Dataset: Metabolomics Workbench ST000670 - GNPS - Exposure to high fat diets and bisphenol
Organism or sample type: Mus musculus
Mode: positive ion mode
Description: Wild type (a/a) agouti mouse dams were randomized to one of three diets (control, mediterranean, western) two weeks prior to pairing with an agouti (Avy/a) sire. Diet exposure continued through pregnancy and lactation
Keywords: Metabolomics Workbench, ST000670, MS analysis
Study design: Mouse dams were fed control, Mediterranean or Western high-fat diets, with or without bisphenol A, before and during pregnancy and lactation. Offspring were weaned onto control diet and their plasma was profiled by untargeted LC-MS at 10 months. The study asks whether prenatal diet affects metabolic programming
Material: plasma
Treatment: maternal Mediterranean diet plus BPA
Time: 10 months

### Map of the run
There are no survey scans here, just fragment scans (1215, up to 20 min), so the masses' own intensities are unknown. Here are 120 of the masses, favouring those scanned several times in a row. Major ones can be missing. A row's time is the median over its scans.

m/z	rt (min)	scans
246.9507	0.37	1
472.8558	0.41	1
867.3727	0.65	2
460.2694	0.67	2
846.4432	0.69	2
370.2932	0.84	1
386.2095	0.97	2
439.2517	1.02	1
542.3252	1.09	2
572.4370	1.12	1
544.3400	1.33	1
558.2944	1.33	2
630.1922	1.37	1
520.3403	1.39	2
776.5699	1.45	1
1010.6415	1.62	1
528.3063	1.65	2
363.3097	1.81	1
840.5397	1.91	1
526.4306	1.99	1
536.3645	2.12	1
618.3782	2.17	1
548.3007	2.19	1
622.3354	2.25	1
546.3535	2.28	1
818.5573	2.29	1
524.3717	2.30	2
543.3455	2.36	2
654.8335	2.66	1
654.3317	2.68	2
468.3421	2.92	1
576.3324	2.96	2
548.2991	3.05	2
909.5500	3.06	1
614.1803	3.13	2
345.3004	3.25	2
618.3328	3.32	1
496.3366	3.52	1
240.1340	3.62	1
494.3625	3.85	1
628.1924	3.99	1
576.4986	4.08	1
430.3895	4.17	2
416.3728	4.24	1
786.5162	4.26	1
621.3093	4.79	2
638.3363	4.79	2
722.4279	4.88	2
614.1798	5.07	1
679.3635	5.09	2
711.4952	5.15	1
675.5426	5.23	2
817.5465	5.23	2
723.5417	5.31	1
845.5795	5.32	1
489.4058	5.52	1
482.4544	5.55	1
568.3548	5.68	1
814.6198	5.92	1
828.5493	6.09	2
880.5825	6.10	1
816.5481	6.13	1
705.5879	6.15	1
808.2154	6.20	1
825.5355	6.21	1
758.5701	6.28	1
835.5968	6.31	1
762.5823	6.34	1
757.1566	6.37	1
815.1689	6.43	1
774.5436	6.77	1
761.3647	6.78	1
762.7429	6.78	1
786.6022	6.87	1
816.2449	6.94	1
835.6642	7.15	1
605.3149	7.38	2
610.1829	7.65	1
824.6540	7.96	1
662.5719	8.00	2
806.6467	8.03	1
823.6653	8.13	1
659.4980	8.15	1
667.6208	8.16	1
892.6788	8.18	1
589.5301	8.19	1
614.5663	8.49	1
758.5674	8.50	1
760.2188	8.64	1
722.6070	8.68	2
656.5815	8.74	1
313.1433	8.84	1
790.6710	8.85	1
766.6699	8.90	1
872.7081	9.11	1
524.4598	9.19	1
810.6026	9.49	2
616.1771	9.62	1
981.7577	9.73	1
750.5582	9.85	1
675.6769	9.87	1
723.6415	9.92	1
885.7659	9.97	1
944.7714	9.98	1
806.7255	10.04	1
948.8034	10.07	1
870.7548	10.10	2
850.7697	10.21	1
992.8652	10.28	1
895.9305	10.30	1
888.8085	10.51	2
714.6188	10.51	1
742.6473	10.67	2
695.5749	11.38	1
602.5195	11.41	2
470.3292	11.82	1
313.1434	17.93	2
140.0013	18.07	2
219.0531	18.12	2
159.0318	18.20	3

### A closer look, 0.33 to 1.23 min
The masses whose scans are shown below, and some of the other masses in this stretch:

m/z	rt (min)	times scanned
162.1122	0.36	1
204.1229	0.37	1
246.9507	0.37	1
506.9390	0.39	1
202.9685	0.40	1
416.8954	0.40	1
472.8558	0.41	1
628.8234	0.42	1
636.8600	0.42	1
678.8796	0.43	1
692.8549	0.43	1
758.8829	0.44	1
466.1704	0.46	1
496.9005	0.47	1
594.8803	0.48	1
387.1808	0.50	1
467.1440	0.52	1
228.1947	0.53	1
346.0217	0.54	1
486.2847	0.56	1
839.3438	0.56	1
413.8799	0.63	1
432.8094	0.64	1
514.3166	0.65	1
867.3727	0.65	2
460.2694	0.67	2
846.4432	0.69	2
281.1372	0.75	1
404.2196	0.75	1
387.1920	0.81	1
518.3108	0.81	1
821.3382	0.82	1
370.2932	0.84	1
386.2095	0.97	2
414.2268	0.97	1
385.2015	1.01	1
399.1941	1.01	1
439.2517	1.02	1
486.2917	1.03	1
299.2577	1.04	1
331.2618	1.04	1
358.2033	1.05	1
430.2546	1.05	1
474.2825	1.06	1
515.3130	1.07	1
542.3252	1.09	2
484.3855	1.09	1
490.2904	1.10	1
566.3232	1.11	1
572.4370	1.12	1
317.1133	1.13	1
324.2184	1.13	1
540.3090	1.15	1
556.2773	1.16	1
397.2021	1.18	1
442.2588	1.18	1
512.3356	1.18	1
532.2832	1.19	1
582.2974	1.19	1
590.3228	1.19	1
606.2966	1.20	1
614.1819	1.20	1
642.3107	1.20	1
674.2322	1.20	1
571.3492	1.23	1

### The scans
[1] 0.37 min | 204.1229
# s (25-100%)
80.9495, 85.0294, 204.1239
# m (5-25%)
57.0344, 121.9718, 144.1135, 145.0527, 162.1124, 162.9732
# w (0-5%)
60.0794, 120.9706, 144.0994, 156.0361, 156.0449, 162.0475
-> The ion is C9H18NO4+.
Fragment ions: 204.1239 C9H18NO4+ precursor | 162.1124 C7H16NO3+ (C2H2O lost) | 85.0294 C4H5O2+ (C5H13NO2 lost) | 57.0344 C3H5O+ (C6H13NO3 lost)

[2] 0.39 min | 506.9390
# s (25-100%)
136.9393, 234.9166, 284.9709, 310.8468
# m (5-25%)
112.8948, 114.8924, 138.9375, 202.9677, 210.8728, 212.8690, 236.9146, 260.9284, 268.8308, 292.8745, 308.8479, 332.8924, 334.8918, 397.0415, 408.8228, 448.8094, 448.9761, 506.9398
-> Reads as inorganic or metal-containing ion.

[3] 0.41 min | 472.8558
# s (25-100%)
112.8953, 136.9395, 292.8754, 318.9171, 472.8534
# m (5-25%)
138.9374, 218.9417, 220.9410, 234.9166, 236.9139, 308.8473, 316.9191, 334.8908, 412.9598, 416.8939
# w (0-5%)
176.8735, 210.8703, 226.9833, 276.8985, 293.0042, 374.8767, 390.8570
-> Reads as inorganic or metal-containing ion.

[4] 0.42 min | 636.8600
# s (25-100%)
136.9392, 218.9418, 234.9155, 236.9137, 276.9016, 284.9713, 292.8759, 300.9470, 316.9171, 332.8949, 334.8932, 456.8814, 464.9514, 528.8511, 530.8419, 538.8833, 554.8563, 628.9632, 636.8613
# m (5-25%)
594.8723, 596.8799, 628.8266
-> Reads as inorganic or metal-containing ion. This scan alone may not settle the call.

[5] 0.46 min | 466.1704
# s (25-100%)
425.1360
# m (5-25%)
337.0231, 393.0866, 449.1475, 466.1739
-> Candidate ion formulas, none certain: C26H25N3NaO4+ 0.10.

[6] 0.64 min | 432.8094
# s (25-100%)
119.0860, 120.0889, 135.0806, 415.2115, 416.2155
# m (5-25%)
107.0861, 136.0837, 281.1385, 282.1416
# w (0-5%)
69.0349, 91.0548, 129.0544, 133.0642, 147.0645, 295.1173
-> Small ions: 119.0860 C9H11+, 107.0861 C8H11+.

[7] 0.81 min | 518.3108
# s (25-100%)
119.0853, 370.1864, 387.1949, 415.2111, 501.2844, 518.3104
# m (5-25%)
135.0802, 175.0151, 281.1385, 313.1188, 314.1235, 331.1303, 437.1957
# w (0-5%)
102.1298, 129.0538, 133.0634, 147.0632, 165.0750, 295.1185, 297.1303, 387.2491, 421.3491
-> Losses from the precursor: NH3 to 501.2844. Small ions: 119.0853 C9H11+.

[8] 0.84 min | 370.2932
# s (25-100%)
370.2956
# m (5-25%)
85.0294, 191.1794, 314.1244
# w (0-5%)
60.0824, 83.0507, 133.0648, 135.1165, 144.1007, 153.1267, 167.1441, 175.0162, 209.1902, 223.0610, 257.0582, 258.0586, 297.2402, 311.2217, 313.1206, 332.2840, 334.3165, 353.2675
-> Level 3: CAR 14:1 | C21H39NO4 | [M+H]+.
Fragment ions: 370.2956 C21H40NO4+ precursor | 353.2675 C21H37O4+ (NH3 lost) | 311.2217 C18H31O4+ (C3H9N lost) | 209.1902 C14H25O+ (C7H15NO3 lost) | 191.1794 C14H23+ (C7H17NO4 lost) | 167.1441 C11H19O+ | 153.1267 C10H17O+ | 135.1165 C10H15+ | 133.0648 C9H9O+ | 85.0294 C4H5O2+

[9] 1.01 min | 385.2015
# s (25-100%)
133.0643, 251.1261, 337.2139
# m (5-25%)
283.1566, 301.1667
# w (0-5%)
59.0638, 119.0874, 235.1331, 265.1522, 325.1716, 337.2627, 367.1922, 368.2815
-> Likely formula C23H28O5 ([M+H]+, ion C23H29O5+). This scan alone may not settle the call.
Fragment ions: 235.1331 C14H19O3+ (C9H10O2 lost) | 133.0643 C9H9O+

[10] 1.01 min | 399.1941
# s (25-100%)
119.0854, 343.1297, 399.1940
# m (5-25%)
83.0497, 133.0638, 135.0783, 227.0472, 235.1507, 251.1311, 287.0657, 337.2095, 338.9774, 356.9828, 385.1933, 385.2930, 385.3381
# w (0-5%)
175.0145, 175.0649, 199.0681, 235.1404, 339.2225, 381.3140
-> Losses from the precursor: C4H8 to 343.1297. Small ions: 119.0854 C9H11+, 83.0497 C5H7O+.

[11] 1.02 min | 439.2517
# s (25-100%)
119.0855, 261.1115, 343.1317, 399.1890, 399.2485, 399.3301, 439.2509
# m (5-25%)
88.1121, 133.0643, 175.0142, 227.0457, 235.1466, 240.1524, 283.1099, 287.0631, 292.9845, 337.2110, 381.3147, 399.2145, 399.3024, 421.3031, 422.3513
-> Small ions: 119.0855 C9H11+, 88.1121 C5H14N+.

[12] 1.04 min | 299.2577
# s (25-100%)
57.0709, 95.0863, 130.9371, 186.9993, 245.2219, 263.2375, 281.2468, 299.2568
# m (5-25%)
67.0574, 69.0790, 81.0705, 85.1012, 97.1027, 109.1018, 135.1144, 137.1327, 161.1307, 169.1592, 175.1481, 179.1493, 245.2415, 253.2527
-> Likely formula C18H34O3 ([M+H]+, ion C18H35O3+). Likely class: Fatty Acyls.
Fragment ions: 299.2568 C18H35O3+ precursor | 281.2468 C18H33O2+ (H2O lost) | 263.2375 C18H31O+ (2 H2O lost) | 253.2527 C17H33O+ (CH2O2 lost) | 169.1592 C11H21O+ (C7H14O2 lost) | 137.1327 C10H17+ (C8H18O3 lost) | 109.1018 C8H13+ (C10H22O3 lost) | 95.0863 C7H11+ | 85.1012 C6H13+ | 81.0705 C6H9+ | 57.0709 C4H9+
Chance of each structure for C18H34O3 [M+H]+: 10-Oxooctadecanoic acid, CCCCCCCCC(=O)CCCCCCCCC(=O)O: 16% | FA 18:1+1O, CCCCCCCCC1OC1CCCCCCCC(=O)O: 7% | 9-Oxooctadecanoic acid, CCCCCCCCCC(=O)CCCCCCCC(=O)O: 4% | 8-oxo-octadecanoic acid, CCCCCCCCCCC(=O)CCCCCCC(=O)O: 4% | something else: 69%

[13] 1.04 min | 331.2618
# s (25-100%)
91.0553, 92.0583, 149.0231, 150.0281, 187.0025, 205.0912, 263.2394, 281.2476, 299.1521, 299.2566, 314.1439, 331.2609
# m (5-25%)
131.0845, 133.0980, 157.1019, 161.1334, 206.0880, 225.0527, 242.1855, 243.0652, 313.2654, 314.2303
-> Small ions: 161.1334 C12H17+, 157.1019 C12H13+, 91.0553 C7H7+.

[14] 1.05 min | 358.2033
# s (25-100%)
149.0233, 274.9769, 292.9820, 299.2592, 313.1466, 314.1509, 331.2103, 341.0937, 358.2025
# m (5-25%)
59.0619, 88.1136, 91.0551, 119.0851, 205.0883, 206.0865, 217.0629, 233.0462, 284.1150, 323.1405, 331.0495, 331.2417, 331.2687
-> Losses from the precursor: C2H7N to 313.1466. Small ions: 119.0851 C9H11+, 91.0551 C7H7+.

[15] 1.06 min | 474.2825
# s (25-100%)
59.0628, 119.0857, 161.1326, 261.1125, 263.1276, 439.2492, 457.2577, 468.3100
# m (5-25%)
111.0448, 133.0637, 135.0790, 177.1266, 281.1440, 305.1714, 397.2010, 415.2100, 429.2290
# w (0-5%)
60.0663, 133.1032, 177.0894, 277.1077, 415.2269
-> Best ion formula, uncertain: C27H40NO6+.
Fragment ions: 457.2577 C27H37O6+ (NH3 lost) | 439.2492 C27H35O5+ (H2O + NH3 lost) | 429.2290 C25H33O6+ (C2H7N lost) | 415.2100 C24H31O6+ (C3H9N lost) | 397.2010 C24H29O5+ | 263.1276 C15H19O4+ | 261.1125 C15H17O4+ | 177.1266 C12H17O+ | 161.1326 C12H17+ | 119.0857 C9H11+ | 111.0448 C6H7O2+

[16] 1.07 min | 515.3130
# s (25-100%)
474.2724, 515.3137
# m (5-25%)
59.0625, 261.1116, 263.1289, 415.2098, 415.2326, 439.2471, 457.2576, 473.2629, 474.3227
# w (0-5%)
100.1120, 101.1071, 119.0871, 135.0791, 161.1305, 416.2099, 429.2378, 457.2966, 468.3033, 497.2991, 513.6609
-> Candidate ion formulas, none certain: C29H43N2O6+ 0.56. If right, neutral C29H42N2O6, [M+H]+. If C29H43N2O6+: fragment formulas: 497.2991 C29H41N2O5+, 473.2629 C26H37N2O6+, 457.2966 C28H41O5+, 457.2576 C27H37O6+, 439.2471 C27H35O5+, 429.2378 C24H33N2O5+, 415.2098 C24H31O6+, 263.1289 C15H19O4+, 261.1116 C15H17O4+, 101.1071 C5H13N2+, 100.1120 C6H14N+.

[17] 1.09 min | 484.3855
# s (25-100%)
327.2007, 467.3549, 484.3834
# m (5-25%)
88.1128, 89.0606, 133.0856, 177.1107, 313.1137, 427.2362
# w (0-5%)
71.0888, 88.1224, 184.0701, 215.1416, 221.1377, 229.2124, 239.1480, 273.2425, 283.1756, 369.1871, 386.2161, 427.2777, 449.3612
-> Best ion formula, uncertain: C24H54NO8+. This scan alone may not settle the call.
Fragment ions: 484.3834 C24H54NO8+ precursor | 467.3549 C24H51O8+ (NH3 lost) | 327.2007 C14H31O8+ (C10H23N lost) | 283.1756 C12H27O7+ | 239.1480 C10H23O6+ | 221.1377 C10H21O5+ | 133.0856 C6H13O3+ | 89.0606 C4H9O2+

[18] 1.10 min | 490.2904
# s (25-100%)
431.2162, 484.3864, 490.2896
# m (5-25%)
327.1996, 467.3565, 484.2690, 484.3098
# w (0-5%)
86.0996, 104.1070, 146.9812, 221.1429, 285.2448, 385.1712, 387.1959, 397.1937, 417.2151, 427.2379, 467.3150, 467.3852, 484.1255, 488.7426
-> Best ion formula, uncertain: C22H46NNaO7P+.

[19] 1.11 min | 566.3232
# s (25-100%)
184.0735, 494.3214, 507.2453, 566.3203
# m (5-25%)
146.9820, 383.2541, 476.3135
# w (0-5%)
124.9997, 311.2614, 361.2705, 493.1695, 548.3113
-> The ion is C28H50NNaO7P+. Likely class: Glycerophospholipids.
Fragment ions: 566.3203 C28H50NNaO7P+ precursor | 507.2453 C25H41NaO7P+ (C3H9N lost) | 146.9820 C2H5NaO4P+

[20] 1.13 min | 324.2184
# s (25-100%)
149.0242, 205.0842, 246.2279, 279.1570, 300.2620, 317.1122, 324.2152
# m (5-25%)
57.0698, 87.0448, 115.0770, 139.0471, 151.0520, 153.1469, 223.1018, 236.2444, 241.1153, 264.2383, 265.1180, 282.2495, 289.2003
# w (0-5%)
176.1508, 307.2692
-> Best ion formula, uncertain: C18H30NO4+. This scan alone may not settle the call. Much of the strong signal is not assigned to this ion.

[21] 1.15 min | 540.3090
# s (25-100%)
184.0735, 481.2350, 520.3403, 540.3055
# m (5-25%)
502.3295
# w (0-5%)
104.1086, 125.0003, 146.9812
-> Best ion formula, uncertain: C26H48NNaO7P+. Likely class: Glycerophospholipids.
Fragment ions: 540.3055 C26H48NNaO7P+ precursor | 481.2350 C23H39NaO7P+ (C3H9N lost)

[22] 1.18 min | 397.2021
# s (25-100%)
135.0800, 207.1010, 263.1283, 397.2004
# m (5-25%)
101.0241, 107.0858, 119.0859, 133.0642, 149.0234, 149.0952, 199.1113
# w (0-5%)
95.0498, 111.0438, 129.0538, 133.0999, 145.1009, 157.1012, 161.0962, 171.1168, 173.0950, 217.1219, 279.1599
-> Best ion formula, uncertain: C24H29O5+.
Fragment ions: 397.2004 C24H29O5+ precursor | 279.1599 C16H23O4+ (C8H6O lost) | 263.1283 C15H19O4+ (C9H10O lost) | 217.1219 C14H17O2+ (C10H12O3 lost) | 207.1010 C12H15O3+ (C12H14O2 lost) | 199.1113 C14H15O+ (C10H14O4 lost) | 171.1168 C13H15+ | 161.0962 C11H13O+ | 157.1012 C12H13+ | 149.0952 C10H13O+ | 149.0234 C8H5O3+ | 145.1009 C11H13+ | 135.0800 C9H11O+ | 133.0642 C9H9O+ | 129.0538 C6H9O3+ | 119.0859 C9H11+ | 111.0438 C6H7O2+ | 107.0858 C8H11+ | 101.0241 C4H5O3+ | 95.0498 C6H7O+
Chance of each structure for C24H30O6 [M+H-H2O]+: Dimethyldibenzylidene sorbitol, Cc1ccc(C2OC3COC(c4ccc(C)c(C)c4)OC3C(C(O)CO)O2)cc1C: 10% | Cc1cc(C)cc(C2OC3COC(c4cc(C)cc(C)c4)OC3C(C(O)CO)O2)c1: 3% | something else: 87%

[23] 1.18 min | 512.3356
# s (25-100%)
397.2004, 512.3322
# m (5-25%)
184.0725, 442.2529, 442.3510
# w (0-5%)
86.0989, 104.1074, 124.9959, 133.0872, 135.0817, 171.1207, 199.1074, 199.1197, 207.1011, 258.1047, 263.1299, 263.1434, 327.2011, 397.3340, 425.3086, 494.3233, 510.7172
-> Tentatively the lipid LPC 16:0;O (C24H50NO8P, [M+H]+).
Fragment ions: 512.3322 C24H51NO8P+ precursor | 494.3233 C24H49NO7P+ (H2O lost) | 397.2004 C17H34O8P+ (C7H17N lost) | 263.1434 C19H19O+ | 263.1299 C15H19O4+ | 207.1011 C12H15O3+ | 184.0725 C5H15NO4P+ | 133.0872 C6H13O3+ | 104.1074 C5H14NO+

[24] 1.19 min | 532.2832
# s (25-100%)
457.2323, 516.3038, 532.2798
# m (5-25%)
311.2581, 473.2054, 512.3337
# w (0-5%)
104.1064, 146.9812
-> Best ion formula, uncertain: C24H48KNO7P+.

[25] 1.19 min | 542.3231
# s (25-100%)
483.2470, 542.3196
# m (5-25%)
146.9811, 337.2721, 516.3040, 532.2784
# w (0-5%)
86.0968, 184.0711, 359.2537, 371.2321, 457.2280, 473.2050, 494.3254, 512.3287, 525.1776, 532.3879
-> Likely formula C26H50NO7P ([M+Na]+, ion C26H50NNaO7P+). Likely class: Glycerophospholipids.
Fragment ions: 542.3196 C26H50NNaO7P+ precursor | 516.3040 C24H48NNaO7P+ (C2H2 lost) | 483.2470 C23H41NaO7P+ (C3H9N lost) | 359.2537 C21H36NaO3+ (C5H14NO4P lost) | 146.9811 C2H5NaO4P+

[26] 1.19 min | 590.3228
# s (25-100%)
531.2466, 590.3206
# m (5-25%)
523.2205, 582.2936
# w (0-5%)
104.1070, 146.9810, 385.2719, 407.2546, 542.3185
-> Tentatively the lipid LPC 22:6 (C30H50NO7P, [M+Na]+).
Fragment ions: 590.3206 C30H50NNaO7P+ precursor | 531.2466 C27H41NaO7P+ (C3H9N lost) | 146.9810 C2H5NaO4P+ | 104.1070 C5H14NO+

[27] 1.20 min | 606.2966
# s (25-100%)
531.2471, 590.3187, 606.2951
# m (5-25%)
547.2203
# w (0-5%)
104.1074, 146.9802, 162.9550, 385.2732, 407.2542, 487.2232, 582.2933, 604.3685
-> Comes out with scan 26, and the two masses fit one molecule, C30H50NO7P, as [M+Na]+ there and [M+K]+ here. Without that clue: Losses from the precursor: C3H9N to 547.2203. Small ions: 104.1074 C5H14NO+.

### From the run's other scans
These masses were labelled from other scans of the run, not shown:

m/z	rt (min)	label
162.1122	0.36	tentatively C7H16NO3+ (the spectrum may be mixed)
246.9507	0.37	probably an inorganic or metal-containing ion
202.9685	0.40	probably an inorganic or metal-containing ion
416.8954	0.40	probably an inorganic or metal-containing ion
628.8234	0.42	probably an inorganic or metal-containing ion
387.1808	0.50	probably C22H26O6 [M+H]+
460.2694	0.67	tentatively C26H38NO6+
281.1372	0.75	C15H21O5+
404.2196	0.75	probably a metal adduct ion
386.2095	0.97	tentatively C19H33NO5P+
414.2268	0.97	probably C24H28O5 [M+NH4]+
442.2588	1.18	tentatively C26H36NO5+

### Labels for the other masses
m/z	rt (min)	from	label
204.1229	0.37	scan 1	C9H18NO4+
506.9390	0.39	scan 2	probably an inorganic or metal-containing ion
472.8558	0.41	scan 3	probably an inorganic or metal-containing ion
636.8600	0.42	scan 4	probably an inorganic or metal-containing ion
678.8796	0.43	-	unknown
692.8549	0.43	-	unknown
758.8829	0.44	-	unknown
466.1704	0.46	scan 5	unknown
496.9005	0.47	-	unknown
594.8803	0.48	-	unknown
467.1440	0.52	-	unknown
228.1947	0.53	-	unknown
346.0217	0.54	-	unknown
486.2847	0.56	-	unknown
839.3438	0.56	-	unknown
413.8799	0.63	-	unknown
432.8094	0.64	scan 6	unknown
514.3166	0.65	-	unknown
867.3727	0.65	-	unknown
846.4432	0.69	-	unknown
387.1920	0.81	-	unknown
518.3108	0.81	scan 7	unknown
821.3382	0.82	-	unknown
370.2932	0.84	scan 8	CAR 14:1, C21H39NO4 [M+H]+
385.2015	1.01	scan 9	probably C23H28O5 [M+H]+
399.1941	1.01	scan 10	unknown
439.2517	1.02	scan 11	unknown
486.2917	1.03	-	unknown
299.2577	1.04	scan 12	probably C18H34O3 [M+H]+
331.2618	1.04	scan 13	unknown
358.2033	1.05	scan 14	unknown
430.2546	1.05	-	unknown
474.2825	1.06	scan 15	tentatively C27H40NO6+
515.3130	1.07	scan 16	unknown
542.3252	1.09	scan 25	probably C26H50NO7P [M+Na]+
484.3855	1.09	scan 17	tentatively C24H54NO8+
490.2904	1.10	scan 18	tentatively C22H46NNaO7P+
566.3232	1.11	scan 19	C28H50NNaO7P+
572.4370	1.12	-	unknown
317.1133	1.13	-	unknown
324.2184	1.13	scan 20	tentatively C18H30NO4+ (the spectrum may be mixed)
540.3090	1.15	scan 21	tentatively C26H48NNaO7P+
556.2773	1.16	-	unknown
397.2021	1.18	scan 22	tentatively C24H29O5+
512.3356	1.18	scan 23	tentatively LPC 16:0;O, C24H50NO8P [M+H]+
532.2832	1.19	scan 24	tentatively C24H48KNO7P+
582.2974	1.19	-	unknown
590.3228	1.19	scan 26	tentatively LPC 22:6, C30H50NO7P [M+Na]+
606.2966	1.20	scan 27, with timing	probably [M+K]+ of the molecule that gives 590.3228 (tentatively LPC 22:6)
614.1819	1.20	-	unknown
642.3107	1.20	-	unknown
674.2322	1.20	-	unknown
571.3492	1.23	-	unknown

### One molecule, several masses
- At 1.19 min, 2 masses probably come from one molecule, tentatively LPC 22:6 (C30H50NO7P): 590.3228 [M+Na]+ and 606.2966 [M+K]+.